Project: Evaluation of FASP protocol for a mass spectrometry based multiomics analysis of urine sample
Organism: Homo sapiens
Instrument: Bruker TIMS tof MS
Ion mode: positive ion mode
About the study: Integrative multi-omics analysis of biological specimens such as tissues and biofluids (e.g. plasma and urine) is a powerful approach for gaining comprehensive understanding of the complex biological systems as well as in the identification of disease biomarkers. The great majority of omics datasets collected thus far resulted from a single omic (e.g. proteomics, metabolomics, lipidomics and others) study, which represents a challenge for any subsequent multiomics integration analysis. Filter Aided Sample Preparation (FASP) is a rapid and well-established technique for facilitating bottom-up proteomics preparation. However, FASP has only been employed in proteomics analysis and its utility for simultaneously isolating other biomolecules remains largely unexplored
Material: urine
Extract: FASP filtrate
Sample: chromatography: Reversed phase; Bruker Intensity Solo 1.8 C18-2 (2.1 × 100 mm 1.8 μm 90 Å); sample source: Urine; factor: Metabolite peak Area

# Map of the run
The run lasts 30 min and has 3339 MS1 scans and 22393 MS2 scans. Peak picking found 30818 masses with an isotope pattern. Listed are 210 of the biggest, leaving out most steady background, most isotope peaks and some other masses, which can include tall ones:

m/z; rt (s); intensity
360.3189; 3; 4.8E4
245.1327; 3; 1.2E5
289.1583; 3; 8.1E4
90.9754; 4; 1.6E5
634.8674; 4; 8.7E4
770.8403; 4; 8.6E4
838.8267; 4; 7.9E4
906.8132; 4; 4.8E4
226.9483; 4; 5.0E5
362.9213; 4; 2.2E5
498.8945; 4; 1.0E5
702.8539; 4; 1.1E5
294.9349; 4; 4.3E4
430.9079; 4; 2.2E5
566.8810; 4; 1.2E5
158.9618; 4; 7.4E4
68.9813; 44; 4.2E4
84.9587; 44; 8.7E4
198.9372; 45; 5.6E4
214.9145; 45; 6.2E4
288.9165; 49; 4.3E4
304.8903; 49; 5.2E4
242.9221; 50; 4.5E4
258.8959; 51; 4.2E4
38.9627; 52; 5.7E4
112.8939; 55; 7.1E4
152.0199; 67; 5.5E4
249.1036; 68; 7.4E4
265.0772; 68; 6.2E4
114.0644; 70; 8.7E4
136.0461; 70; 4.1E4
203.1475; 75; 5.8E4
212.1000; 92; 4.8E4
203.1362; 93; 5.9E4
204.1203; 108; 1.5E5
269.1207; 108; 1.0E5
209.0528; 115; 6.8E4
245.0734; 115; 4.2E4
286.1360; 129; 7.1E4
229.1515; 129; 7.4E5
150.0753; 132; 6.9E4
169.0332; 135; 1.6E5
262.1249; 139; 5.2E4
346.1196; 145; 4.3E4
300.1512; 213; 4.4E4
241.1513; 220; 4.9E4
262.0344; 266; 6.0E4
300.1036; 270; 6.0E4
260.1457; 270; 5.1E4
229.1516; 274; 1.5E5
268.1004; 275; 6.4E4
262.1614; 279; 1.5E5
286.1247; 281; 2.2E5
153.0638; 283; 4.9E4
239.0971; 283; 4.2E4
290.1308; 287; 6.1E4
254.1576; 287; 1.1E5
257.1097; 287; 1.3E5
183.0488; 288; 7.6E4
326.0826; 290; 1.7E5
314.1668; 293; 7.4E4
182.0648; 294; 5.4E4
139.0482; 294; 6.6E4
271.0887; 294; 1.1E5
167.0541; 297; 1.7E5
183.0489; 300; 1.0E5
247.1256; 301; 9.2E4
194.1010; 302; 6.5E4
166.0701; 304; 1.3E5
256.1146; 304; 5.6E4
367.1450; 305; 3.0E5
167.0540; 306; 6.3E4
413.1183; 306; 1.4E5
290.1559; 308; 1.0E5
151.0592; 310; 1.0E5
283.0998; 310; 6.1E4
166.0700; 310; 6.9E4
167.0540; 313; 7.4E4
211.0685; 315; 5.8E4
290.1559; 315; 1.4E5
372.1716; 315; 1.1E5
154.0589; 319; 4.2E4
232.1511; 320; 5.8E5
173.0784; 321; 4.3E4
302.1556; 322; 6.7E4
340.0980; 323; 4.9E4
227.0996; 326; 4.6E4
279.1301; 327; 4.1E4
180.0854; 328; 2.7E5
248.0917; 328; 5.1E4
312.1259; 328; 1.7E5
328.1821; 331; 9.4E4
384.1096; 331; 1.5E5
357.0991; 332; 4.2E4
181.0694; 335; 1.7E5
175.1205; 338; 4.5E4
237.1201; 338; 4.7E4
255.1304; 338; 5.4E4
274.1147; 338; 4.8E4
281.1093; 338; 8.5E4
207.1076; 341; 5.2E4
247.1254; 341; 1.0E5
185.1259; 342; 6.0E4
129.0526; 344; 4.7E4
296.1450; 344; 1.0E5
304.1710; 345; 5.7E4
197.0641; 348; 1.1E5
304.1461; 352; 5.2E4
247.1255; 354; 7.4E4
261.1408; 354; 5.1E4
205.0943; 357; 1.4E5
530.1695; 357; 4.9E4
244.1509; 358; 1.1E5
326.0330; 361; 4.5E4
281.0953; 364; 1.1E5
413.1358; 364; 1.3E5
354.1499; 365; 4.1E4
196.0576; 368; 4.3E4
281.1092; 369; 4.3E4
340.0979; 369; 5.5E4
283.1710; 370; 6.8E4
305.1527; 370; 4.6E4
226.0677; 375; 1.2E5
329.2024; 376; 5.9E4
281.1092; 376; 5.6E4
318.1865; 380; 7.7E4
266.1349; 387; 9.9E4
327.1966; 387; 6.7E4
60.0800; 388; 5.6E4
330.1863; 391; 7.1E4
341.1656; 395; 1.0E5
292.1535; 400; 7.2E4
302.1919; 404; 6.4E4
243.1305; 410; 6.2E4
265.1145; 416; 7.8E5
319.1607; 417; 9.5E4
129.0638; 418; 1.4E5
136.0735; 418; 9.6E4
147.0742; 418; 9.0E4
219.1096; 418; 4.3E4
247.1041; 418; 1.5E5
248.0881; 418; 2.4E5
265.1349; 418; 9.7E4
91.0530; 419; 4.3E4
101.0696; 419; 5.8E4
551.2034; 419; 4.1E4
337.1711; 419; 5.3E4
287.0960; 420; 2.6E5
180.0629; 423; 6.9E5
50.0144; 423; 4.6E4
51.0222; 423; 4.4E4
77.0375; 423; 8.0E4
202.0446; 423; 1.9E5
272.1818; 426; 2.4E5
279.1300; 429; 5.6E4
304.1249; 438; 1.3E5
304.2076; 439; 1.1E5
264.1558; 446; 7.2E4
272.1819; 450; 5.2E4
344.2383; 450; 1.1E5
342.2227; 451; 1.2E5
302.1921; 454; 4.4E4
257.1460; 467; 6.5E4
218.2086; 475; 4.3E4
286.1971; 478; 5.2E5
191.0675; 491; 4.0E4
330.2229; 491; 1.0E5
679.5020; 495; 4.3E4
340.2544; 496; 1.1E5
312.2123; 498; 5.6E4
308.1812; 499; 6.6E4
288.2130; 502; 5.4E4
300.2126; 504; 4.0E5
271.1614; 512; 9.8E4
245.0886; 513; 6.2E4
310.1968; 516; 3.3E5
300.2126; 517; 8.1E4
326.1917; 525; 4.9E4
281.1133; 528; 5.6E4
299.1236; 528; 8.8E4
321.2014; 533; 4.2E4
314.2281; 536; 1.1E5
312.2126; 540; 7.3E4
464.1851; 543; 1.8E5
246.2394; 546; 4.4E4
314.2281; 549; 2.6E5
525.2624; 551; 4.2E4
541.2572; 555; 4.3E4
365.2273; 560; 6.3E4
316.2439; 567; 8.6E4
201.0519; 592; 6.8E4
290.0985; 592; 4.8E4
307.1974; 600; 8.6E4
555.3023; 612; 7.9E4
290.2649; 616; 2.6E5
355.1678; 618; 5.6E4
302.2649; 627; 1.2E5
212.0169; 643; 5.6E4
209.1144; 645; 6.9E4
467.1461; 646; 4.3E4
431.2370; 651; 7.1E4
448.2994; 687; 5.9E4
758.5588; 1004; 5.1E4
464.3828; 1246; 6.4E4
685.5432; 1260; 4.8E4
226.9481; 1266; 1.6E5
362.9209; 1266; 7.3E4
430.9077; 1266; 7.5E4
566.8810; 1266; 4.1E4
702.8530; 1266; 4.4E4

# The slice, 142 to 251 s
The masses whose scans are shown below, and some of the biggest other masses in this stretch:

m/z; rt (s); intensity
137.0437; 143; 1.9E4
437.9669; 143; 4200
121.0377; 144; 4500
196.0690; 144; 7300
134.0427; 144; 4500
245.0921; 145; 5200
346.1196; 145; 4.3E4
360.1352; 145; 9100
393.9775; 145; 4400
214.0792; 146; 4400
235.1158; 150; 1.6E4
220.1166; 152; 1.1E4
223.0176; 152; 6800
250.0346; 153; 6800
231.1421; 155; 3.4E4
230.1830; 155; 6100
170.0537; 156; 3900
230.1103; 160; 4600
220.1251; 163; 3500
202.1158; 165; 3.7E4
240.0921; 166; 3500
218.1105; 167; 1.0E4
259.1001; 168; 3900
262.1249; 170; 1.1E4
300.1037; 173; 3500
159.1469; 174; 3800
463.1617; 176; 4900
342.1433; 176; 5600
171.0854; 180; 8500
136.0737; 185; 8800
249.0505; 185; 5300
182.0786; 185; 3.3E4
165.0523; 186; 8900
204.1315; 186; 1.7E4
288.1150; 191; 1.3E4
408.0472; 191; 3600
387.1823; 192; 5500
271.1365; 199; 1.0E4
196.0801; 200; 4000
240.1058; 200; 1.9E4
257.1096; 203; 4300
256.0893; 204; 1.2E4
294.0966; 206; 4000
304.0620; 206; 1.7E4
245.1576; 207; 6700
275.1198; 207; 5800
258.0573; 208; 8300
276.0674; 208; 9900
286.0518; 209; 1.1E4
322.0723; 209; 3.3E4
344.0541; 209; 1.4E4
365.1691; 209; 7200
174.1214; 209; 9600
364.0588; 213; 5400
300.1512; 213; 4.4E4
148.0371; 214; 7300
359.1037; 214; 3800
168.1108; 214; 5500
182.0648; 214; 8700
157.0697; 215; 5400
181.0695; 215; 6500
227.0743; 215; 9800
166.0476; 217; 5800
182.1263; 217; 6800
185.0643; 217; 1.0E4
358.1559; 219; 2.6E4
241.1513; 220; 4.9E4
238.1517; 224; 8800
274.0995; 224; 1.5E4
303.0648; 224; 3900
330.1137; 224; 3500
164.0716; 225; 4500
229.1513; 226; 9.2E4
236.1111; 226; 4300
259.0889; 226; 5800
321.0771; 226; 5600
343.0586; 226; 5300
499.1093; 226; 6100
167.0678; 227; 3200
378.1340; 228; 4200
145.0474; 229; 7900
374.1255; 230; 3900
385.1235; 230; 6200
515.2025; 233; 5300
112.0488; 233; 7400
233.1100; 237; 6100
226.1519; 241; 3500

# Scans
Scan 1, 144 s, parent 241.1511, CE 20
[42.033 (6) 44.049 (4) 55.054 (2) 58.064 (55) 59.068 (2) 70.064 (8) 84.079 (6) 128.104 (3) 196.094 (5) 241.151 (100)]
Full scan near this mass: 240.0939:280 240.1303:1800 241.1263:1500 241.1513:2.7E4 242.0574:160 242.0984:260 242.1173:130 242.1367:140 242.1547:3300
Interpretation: Tentative composition C12H21N2O3+.
Fragment ions: 241.151 = C12H21N2O3+ precursor; 196.094 = C10H14NO3+ (C2H7N lost); 84.079 = C5H10N+; 70.064 = C4H8N+; 58.064 = C3H8N+; 55.054 = C4H7+; 44.049 = C2H6N+; 42.033 = C2H4N+

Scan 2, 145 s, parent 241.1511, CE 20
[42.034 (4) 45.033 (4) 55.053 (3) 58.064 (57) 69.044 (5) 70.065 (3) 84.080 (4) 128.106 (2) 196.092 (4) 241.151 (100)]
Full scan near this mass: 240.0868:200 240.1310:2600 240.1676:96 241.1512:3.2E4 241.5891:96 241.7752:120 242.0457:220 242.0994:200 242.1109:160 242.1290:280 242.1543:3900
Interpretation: Tentative composition C12H21N2O3+.
Fragment ions: 241.151 = C12H21N2O3+ precursor; 128.106 = C7H14NO+; 84.080 = C5H10N+; 70.065 = C4H8N+; 69.044 = C3H5N2+; 58.064 = C3H8N+; 55.053 = C4H7+; 45.033 = C2H5O+; 42.034 = C2H4N+

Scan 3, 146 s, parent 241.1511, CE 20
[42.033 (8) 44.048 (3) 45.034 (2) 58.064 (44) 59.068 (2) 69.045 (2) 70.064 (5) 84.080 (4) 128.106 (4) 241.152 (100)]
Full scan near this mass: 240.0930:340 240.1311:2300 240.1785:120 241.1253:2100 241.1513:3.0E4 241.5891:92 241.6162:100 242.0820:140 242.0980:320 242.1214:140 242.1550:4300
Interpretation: Tentative composition C12H21N2O3+.
Fragment ions: 241.152 = C12H21N2O3+ precursor; 128.106 = C7H14NO+; 84.080 = C5H10N+; 70.064 = C4H8N+; 69.045 = C3H5N2+; 58.064 = C3H8N+; 45.034 = C2H5O+; 44.048 = C2H6N+; 42.033 = C2H4N+

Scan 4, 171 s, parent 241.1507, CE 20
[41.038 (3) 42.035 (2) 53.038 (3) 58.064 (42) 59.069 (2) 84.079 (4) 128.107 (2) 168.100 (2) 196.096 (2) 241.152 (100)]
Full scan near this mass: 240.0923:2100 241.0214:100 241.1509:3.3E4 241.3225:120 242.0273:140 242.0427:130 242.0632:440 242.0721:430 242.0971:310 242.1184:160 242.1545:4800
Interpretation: Composition C12H21N2O3+; not identified further. Likely class: Carboxylic acids and derivatives.
Fragment ions: 241.152 = C12H21N2O3+ precursor; 196.096 = C10H14NO3+ (C2H7N lost); 168.100 = C9H14NO2+ (C3H7NO lost); 128.107 = C7H14NO+; 84.079 = C5H10N+; 58.064 = C3H8N+; 53.038 = C4H5+; 42.035 = C2H4N+; 41.038 = C3H5+

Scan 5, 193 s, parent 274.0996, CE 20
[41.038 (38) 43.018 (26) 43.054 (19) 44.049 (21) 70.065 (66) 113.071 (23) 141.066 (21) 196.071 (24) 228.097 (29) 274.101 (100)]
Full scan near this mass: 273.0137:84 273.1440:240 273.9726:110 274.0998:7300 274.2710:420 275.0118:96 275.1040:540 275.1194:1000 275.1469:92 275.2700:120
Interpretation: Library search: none. Ranked ion formulas (unconfirmed): C10H16N3O6+ 0.42. Losses from the precursor: CH2O2 to 228.097. By mass alone: 113.071 C5H9N2O+, 70.065 C4H8N+, 44.049 C2H6N+, 43.054 C3H7+, 43.018 C2H3O+, 41.038 C3H5+.

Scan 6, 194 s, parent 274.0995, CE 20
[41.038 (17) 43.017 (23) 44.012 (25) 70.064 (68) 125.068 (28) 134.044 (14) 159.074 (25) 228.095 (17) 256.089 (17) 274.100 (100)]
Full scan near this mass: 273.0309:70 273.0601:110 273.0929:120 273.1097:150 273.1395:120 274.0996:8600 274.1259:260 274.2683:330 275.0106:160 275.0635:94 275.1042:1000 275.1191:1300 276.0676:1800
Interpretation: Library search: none. No confident formula. Losses from the precursor: H2O to 256.089, CH2O2 to 228.095. By mass alone: 70.064 C4H8N+, 43.017 C2H3O+, 41.038 C3H5+.

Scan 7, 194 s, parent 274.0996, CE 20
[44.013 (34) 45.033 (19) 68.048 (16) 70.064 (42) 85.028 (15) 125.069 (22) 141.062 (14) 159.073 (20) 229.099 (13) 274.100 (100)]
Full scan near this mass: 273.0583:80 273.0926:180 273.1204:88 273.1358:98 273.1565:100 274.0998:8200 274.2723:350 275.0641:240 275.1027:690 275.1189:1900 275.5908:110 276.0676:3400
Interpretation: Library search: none. No confident formula. By mass alone: 70.064 C4H8N+, 45.033 C2H5O+.

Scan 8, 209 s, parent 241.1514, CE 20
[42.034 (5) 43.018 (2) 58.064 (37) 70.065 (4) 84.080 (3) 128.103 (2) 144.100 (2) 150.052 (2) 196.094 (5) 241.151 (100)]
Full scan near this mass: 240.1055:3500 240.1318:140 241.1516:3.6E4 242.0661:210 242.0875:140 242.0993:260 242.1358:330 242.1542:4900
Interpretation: Tentative composition C12H21N2O3+.
Fragment ions: 241.151 = C12H21N2O3+ precursor; 196.094 = C10H14NO3+ (C2H7N lost); 144.100 = C7H14NO2+ (C5H7NO lost); 84.080 = C5H10N+; 70.065 = C4H8N+; 58.064 = C3H8N+; 43.018 = C2H3O+; 42.034 = C2H4N+

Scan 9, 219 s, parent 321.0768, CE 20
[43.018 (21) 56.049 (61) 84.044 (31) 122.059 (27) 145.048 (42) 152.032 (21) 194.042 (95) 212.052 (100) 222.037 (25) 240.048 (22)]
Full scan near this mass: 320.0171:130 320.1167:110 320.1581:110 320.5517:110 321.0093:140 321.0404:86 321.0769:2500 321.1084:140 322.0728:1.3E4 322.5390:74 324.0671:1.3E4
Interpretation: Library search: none. No confident formula. Losses from the precursor: C6H8O6 to 145.048. By mass alone: 56.049 C3H6N+, 43.018 C2H3O+.

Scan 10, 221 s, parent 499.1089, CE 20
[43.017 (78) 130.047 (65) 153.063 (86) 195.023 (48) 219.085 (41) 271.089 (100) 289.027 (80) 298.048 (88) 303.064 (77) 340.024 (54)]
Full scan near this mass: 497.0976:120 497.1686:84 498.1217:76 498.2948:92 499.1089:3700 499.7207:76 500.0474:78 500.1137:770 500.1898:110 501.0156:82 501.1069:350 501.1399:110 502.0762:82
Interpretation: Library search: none. No confident formula. By mass alone: 43.017 C2H3O+.

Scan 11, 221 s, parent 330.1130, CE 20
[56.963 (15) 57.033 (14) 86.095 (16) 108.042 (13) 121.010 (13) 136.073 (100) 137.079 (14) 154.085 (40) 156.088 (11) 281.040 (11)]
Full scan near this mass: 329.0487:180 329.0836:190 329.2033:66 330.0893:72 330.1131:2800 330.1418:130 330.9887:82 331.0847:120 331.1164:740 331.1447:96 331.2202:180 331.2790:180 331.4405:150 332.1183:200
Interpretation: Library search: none. No confident formula. Losses from the precursor: C6H8O6 to 154.085. By mass alone: 86.095 C5H12N+, 57.033 C3H5O+.

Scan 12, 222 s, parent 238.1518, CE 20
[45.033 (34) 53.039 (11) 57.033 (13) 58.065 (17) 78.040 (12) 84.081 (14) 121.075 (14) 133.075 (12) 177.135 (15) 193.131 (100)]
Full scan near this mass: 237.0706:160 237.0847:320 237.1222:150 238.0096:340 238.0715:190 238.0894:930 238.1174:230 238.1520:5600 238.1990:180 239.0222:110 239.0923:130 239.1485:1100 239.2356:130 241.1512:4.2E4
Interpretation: Tentative composition C12H20N3O2+. This scan alone may not settle the call.
Fragment ions: 193.131 = C11H17N2O+ (CH3NO lost); 133.075 = C8H9N2+; 121.075 = C7H9N2+; 84.081 = C5H10N+; 58.065 = C3H8N+; 57.033 = C3H5O+; 53.039 = C4H5+; 45.033 = C2H5O+

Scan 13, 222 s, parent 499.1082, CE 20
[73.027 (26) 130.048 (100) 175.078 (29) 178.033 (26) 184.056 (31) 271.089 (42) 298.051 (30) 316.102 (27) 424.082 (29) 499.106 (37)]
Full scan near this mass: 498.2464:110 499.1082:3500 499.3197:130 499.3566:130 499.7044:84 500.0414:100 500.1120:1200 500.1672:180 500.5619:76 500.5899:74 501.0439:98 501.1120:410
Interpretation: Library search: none. Ranked ion formulas (unconfirmed): C23H23N4O5S2+ 0.10. By mass alone: 73.027 C3H5O2+.

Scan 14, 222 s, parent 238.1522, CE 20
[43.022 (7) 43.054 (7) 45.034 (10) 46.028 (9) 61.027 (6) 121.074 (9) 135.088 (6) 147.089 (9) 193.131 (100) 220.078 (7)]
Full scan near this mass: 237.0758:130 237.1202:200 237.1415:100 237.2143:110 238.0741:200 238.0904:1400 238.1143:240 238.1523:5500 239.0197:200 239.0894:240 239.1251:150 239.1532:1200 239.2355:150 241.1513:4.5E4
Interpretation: Tentative composition C12H20N3O2+. This scan alone may not settle the call.
Fragment ions: 193.131 = C11H17N2O+ (CH3NO lost); 147.089 = C9H11N2+ (C3H9NO2 lost); 121.074 = C7H9N2+; 61.027 = C2H5O2+; 46.028 = CH4NO+; 45.034 = C2H5O+; 43.054 = C3H7+

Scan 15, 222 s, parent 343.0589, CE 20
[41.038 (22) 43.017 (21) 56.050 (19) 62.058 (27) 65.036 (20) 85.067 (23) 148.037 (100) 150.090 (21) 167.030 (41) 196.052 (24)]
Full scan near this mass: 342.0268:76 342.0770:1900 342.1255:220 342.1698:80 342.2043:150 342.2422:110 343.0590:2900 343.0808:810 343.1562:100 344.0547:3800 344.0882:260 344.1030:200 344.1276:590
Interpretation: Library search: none. No confident formula. Losses from the precursor: C6H8O6 to 167.030. By mass alone: 62.058 C2H8NO+, 56.050 C3H6N+, 43.017 C2H3O+, 41.038 C3H5+.

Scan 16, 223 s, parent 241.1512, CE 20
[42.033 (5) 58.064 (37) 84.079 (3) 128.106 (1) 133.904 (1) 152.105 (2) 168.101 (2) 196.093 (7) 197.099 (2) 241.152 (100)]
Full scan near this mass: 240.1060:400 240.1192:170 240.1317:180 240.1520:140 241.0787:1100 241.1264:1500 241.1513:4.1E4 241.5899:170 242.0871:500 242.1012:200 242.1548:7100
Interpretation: Tentative composition C12H21N2O3+.
Fragment ions: 241.152 = C12H21N2O3+ precursor; 168.101 = C9H14NO2+ (C3H7NO lost); 152.105 = C9H14NO+ (C3H7NO2 lost); 84.079 = C5H10N+; 58.064 = C3H8N+; 42.033 = C2H4N+

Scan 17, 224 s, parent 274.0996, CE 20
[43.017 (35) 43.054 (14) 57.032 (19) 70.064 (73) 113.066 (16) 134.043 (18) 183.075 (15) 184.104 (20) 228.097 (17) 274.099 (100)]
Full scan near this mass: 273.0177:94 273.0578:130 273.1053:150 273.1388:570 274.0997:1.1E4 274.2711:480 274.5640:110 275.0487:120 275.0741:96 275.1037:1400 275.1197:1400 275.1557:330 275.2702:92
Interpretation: Tentative composition C10H16N3O6+. This scan alone may not settle the call.
Fragment ions: 274.099 = C10H16N3O6+ precursor; 228.097 = C9H14N3O4+ (CH2O2 lost); 183.075 = C8H11N2O3+ (C2H5NO3 lost); 134.043 = C4H8NO4+; 70.064 = C4H8N+; 43.054 = C3H7+; 43.017 = C2H3O+

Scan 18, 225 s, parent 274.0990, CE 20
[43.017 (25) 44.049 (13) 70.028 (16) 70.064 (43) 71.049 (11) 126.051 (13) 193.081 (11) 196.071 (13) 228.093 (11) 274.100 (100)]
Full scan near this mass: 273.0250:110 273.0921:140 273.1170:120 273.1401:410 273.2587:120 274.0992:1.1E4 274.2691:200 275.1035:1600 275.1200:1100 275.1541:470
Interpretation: Tentative composition C10H16N3O6+. This scan alone may not settle the call.
Fragment ions: 274.100 = C10H16N3O6+ precursor; 196.071 = C8H10N3O3+ (C2H6O3 lost); 193.081 = C6H13N2O5+ (C4H3NO lost); 71.049 = C4H7O+; 70.064 = C4H8N+; 70.028 = C3H4NO+; 44.049 = C2H6N+; 43.017 = C2H3O+

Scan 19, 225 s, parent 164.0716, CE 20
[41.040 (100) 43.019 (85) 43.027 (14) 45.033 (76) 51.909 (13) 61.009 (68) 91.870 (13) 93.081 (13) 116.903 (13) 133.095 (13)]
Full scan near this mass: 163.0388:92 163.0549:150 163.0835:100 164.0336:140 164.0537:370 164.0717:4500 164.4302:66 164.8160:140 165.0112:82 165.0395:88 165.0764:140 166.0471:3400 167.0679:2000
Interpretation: Tentative composition C6H14NO2S+. This scan alone may not settle the call.
Fragment ions: 61.009 = C2H5S+; 45.033 = C2H5O+; 43.019 = C2H3O+; 41.040 = C3H5+

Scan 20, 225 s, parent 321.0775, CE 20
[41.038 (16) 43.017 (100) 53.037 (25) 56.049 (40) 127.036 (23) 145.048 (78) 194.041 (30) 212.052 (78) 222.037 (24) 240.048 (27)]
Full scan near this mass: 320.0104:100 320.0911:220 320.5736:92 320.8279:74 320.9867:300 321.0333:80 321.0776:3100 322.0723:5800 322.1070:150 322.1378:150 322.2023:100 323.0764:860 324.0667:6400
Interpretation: Composition C12H17O10+; not identified further. This scan alone may not settle the call.
Fragment ions: 145.048 = C6H9O4+; 127.036 = C6H7O3+; 53.037 = C4H5+; 43.017 = C2H3O+; 41.038 = C3H5+

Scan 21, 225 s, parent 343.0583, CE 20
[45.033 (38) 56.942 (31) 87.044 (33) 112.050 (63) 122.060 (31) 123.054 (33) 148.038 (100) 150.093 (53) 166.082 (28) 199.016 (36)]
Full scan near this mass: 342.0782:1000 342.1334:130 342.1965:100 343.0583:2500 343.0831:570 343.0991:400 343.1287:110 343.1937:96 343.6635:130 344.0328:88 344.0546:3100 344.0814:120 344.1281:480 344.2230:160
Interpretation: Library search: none. No confident formula. By mass alone: 87.044 C4H7O2+, 45.033 C2H5O+.

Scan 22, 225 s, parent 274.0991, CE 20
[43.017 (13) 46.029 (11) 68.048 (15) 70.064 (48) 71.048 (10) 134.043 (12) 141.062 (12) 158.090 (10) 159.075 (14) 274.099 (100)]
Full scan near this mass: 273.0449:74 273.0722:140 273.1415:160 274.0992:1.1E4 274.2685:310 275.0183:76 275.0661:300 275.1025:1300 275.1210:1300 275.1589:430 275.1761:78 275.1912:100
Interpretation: Tentative composition C10H16N3O6+. This scan alone may not settle the call.
Fragment ions: 274.099 = C10H16N3O6+ precursor; 159.075 = C6H11N2O3+; 158.090 = C6H12N3O2+; 134.043 = C4H8NO4+; 71.048 = C4H7O+; 70.064 = C4H8N+; 68.048 = C4H6N+; 46.029 = CH4NO+; 43.017 = C2H3O+

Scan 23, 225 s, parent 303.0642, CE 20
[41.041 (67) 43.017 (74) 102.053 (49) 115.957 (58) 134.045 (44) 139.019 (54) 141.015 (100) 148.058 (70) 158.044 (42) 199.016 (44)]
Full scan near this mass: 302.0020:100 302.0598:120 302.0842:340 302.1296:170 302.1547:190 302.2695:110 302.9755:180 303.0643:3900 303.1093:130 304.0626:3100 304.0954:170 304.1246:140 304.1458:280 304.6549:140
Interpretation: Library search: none. No confident formula. By mass alone: 102.053 C4H8NO2+, 43.017 C2H3O+.

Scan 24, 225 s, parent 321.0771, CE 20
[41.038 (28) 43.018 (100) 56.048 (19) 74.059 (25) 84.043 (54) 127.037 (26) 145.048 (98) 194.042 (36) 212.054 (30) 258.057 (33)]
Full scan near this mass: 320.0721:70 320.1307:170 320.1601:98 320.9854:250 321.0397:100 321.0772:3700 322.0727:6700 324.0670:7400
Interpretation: Tentative composition C12H17O10+. This scan alone may not settle the call.
Fragment ions: 145.048 = C6H9O4+; 127.037 = C6H7O3+; 43.018 = C2H3O+; 41.038 = C3H5+

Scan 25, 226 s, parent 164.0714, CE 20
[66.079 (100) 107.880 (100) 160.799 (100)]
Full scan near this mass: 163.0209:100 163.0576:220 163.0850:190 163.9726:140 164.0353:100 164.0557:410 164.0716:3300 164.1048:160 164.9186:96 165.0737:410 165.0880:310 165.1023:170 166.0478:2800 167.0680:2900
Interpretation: Tentative composition C6H14NO2S+. This scan alone may not settle the call.

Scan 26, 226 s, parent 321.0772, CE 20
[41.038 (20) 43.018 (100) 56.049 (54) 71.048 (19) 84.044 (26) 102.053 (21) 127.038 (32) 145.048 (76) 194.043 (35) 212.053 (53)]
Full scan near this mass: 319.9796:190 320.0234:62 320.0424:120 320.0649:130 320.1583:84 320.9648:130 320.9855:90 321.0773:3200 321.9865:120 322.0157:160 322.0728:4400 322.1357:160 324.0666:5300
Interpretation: Composition C12H17O10+; not identified further. This scan alone may not settle the call.
Fragment ions: 145.048 = C6H9O4+; 127.038 = C6H7O3+; 71.048 = C4H7O+; 43.018 = C2H3O+; 41.038 = C3H5+

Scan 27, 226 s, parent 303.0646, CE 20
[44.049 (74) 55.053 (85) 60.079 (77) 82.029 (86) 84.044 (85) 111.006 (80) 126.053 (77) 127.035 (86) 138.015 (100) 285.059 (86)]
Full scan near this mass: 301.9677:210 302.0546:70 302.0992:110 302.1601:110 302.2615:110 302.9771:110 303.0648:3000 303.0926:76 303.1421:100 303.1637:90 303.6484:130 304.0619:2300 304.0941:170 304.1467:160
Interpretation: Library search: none. No confident formula. Losses from the precursor: C6H8O6 to 127.035. By mass alone: 60.079 C3H10N+, 55.053 C4H7+, 44.049 C2H6N+.

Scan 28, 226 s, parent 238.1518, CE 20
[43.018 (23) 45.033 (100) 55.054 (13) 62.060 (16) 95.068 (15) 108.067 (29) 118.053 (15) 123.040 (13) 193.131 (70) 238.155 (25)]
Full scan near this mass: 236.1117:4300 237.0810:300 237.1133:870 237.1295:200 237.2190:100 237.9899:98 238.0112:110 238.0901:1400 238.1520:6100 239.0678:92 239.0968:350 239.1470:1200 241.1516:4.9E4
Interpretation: Tentative composition C12H20N3O2+. This scan alone may not settle the call.
Fragment ions: 238.155 = C12H20N3O2+ precursor; 193.131 = C11H17N2O+ (CH3NO lost); 62.060 = C2H8NO+; 55.054 = C4H7+; 45.033 = C2H5O+; 43.018 = C2H3O+

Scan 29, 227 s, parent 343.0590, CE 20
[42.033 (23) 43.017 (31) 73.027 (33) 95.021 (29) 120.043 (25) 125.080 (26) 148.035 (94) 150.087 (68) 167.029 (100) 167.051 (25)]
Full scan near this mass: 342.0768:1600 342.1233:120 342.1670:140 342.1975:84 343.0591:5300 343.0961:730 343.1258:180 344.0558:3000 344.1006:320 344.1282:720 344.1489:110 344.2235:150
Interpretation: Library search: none. No confident formula. Losses from the precursor: C6H8O6 to 167.029. By mass alone: 73.027 C3H5O2+, 43.017 C2H3O+, 42.033 C2H4N+.

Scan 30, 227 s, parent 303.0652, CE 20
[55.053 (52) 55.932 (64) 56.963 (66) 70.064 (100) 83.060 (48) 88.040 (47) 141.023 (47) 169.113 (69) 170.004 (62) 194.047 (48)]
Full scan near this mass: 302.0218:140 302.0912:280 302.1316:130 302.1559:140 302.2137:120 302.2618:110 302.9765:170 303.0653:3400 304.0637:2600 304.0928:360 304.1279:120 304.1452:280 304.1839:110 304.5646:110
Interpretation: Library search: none. No confident formula. By mass alone: 88.040 C3H6NO2+, 83.060 C4H7N2+, 70.064 C4H8N+, 55.053 C4H7+.

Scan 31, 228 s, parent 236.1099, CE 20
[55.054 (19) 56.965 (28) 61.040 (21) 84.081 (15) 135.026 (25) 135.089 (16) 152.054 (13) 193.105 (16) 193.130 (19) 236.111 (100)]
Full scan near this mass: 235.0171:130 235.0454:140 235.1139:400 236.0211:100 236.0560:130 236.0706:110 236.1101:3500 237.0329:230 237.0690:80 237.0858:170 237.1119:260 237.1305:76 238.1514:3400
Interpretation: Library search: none. No confident formula. Losses from the precursor: HNCO to 193.105. By mass alone: 84.081 C5H10N+, 55.054 C4H7+.

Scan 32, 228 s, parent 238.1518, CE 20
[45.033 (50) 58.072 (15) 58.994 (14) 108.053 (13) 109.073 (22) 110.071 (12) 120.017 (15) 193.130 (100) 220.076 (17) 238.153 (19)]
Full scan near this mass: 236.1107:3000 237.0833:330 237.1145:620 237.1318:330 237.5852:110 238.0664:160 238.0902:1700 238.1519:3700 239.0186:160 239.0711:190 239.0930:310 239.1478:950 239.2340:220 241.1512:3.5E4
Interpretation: Tentative composition C12H20N3O2+. This scan alone may not settle the call.
Fragment ions: 238.153 = C12H20N3O2+ precursor; 193.130 = C11H17N2O+ (CH3NO lost); 110.071 = C5H8N3+; 108.053 = C5H6N3+; 45.033 = C2H5O+

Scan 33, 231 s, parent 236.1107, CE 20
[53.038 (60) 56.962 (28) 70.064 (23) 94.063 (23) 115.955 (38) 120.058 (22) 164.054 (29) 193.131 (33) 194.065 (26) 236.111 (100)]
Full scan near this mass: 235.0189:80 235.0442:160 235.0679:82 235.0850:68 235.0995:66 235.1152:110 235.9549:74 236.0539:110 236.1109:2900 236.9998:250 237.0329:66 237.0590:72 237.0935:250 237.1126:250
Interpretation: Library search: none. No confident formula. Losses from the precursor: C3H6 to 194.065. By mass alone: 70.064 C4H8N+.

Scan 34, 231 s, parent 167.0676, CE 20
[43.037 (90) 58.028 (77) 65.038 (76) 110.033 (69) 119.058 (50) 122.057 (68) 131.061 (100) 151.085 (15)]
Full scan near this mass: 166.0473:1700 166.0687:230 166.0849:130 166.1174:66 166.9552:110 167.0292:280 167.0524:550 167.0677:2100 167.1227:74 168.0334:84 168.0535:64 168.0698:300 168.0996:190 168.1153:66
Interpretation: Tentative composition C9H11O3+. This scan alone may not settle the call. Some main peaks are unassigned, so the spectrum may be mixed.

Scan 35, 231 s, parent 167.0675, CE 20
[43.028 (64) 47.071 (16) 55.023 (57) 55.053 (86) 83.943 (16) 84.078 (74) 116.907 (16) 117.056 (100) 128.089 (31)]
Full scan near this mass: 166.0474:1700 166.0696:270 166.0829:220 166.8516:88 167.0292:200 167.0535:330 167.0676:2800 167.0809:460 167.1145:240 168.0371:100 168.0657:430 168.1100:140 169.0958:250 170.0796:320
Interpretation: Tentative composition C9H11O3+. This scan alone may not settle the call. Some main peaks are unassigned, so the spectrum may be mixed.

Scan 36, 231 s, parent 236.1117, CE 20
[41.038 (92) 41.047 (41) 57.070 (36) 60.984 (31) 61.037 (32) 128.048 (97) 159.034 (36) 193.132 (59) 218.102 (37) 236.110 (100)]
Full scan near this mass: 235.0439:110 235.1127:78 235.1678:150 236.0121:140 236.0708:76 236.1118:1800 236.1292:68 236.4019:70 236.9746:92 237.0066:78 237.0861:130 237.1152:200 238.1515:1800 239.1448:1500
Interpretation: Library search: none. No confident formula. Losses from the precursor: H2O to 218.102. By mass alone: 57.070 C4H9+, 41.038 C3H5+.

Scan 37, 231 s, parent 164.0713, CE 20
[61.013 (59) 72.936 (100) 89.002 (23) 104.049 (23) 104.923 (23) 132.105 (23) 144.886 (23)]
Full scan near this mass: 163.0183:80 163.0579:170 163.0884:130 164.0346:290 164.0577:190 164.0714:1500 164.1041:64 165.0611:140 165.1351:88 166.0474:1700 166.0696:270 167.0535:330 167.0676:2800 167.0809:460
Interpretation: Composition C6H14NO2S+; not identified further. This scan alone may not settle the call. Some main peaks are unassigned, so the spectrum may be mixed.

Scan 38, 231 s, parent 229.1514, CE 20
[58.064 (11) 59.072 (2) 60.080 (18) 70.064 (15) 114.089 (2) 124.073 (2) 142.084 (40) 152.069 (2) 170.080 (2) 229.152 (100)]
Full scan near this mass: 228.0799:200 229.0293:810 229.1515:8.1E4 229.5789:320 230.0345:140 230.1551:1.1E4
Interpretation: [M]+ of C11H21N2O3; best candidate, uncertain: Tmap, CC(C(=O)N1CCCC1C(=O)[O-])[N+](C)(C)C.
Fragment ions: 229.152 = C11H21N2O3+ precursor; 170.080 = C8H12NO3+ (C3H9N lost); 152.069 = C8H10NO2+; 142.084 = C7H12NO2+ (C4H9NO lost); 124.073 = C7H10NO+; 114.089 = C6H12NO+; 70.064 = C4H8N+; 60.080 = C3H10N+; 58.064 = C3H8N+
Possible structures for C11H20N2O3 [M]+ (probability): Tmap, CC(C(=O)N1CCCC1C(=O)[O-])[N+](C)(C)C 0.69; something else 0.31

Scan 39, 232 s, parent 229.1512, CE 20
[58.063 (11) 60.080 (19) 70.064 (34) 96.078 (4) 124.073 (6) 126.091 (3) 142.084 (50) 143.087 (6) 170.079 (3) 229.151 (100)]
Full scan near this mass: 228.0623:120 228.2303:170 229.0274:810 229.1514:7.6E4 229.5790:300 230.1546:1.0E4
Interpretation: [M]+ of C11H21N2O3; best candidate, uncertain: Tmap, CC(C(=O)N1CCCC1C(=O)[O-])[N+](C)(C)C. Likely class: Carboxylic acids and derivatives.
Fragment ions: 229.151 = C11H21N2O3+ precursor; 170.079 = C8H12NO3+ (C3H9N lost); 142.084 = C7H12NO2+ (C4H9NO lost); 126.091 = C7H12NO+; 96.078 = C6H10N+; 70.064 = C4H8N+; 60.080 = C3H10N+; 58.063 = C3H8N+
Possible structures for C11H20N2O3 [M]+ (probability): Tmap, CC(C(=O)N1CCCC1C(=O)[O-])[N+](C)(C)C 0.69; something else 0.31

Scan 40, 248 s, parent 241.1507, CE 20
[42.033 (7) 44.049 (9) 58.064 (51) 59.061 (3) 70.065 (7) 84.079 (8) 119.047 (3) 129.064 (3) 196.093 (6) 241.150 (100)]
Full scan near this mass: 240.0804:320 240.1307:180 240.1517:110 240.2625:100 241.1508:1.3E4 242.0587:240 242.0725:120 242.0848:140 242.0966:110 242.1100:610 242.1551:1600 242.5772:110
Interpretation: Tentative composition C12H21N2O3+.
Fragment ions: 129.064 = C5H9N2O2+; 119.047 = C8H7O+; 84.079 = C5H10N+; 70.065 = C4H8N+; 59.061 = C2H7N2+; 58.064 = C3H8N+; 44.049 = C2H6N+; 42.033 = C2H4N+

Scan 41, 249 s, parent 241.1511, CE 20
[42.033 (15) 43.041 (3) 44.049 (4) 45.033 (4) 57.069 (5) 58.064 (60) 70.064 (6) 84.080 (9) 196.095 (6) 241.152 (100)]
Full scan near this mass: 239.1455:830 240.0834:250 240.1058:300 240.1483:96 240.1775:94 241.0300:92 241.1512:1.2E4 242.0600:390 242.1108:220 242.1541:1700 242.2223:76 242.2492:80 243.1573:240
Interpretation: Tentative composition C12H21N2O3+.
Fragment ions: 241.152 = C12H21N2O3+ precursor; 196.095 = C10H14NO3+ (C2H7N lost); 84.080 = C5H10N+; 70.064 = C4H8N+; 58.064 = C3H8N+; 57.069 = C4H9+; 45.033 = C2H5O+; 44.049 = C2H6N+; 42.033 = C2H4N+

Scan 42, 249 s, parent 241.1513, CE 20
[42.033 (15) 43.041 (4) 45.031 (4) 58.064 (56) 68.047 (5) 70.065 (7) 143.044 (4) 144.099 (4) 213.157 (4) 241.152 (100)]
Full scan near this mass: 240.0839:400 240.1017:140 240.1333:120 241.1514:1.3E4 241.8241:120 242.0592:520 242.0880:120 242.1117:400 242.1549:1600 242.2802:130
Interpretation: Tentative composition C12H21N2O3+.
Fragment ions: 241.152 = C12H21N2O3+ precursor; 213.157 = C11H21N2O2+ (CO lost); 143.044 = C5H7N2O3+ (C7H14 lost); 70.065 = C4H8N+; 68.047 = C4H6N+; 58.064 = C3H8N+; 42.033 = C2H4N+

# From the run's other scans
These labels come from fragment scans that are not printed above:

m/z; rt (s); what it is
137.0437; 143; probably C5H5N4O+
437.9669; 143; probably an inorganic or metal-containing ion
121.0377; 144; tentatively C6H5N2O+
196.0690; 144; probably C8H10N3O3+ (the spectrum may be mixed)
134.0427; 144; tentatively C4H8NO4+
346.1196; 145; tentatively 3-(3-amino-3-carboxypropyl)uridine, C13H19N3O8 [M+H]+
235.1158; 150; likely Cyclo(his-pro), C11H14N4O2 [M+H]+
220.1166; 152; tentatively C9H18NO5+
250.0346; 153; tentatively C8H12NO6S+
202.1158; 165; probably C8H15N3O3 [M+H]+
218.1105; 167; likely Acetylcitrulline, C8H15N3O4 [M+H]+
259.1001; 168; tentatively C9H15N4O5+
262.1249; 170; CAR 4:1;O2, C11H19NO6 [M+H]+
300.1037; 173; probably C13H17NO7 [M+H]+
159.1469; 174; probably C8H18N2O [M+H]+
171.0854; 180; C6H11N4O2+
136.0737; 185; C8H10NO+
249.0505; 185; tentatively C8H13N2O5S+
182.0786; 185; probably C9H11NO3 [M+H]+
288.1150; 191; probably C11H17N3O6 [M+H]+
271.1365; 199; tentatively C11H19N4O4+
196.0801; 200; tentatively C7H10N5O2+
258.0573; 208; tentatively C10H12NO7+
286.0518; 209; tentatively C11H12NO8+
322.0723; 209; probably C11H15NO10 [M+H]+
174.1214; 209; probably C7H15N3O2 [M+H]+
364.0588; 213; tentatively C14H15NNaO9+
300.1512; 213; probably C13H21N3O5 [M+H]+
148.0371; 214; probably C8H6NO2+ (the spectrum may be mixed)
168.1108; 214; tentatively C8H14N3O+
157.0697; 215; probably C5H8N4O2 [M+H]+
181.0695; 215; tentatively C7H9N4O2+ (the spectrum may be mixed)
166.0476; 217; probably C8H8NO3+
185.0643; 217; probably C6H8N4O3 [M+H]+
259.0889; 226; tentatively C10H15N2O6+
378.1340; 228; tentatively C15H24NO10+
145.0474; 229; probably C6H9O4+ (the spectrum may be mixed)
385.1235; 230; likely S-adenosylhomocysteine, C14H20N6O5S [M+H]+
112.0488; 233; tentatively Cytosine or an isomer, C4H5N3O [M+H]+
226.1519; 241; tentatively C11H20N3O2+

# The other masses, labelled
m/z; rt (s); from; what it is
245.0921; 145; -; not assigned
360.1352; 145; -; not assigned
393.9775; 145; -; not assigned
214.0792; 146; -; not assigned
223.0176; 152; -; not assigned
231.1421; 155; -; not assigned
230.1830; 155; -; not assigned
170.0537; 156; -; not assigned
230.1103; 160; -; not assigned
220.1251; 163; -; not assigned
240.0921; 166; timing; probably [M+Na]+ of the molecule that gives 218.1105 (likely Acetylcitrulline)
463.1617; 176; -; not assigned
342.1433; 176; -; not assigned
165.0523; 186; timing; probably [M+H-NH3]+ of the molecule that gives 182.0786 (C9H11NO3)
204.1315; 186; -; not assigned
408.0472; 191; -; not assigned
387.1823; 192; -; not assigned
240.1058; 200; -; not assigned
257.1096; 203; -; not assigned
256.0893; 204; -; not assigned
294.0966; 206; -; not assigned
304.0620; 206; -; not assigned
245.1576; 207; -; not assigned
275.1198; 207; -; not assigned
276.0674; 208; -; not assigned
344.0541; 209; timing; probably [M+Na]+ of the molecule that gives 322.0723 (C11H15NO10)
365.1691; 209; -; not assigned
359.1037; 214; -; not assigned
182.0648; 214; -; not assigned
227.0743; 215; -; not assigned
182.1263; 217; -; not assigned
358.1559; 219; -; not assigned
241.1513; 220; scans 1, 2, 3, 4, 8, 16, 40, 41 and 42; tentatively C12H21N2O3+
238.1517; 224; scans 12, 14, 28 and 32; tentatively C12H20N3O2+
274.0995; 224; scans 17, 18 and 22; tentatively C10H16N3O6+
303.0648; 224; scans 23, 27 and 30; not assigned
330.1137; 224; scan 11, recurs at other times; not assigned (perhaps background, or a peak's tail)
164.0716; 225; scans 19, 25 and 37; tentatively C6H14NO2S+
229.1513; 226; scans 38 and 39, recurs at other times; tentatively Tmap, C11H21N2O3 [M]+ (perhaps background, or a peak's tail)
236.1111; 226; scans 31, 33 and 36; not assigned
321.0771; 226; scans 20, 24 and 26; probably C12H17O10+
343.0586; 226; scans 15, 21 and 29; not assigned
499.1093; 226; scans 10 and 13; not assigned
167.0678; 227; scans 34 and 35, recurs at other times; tentatively C9H11O3+ (the spectrum may be mixed) (perhaps background, or a peak's tail)
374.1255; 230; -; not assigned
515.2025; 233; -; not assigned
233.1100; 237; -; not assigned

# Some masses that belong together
- At 167 s, 2 masses probably come from one molecule, likely Acetylcitrulline (C8H15N3O4): 218.1105 [M+H]+ and 240.0921 [M+Na]+.
- At 185 s, 2 masses probably come from one molecule, C9H11NO3: 182.0786 [M+H]+ and 165.0523 [M+H-NH3]+.
- At 209 s, 2 masses probably come from one molecule, C11H15NO10: 322.0723 [M+H]+ and 344.0541 [M+Na]+.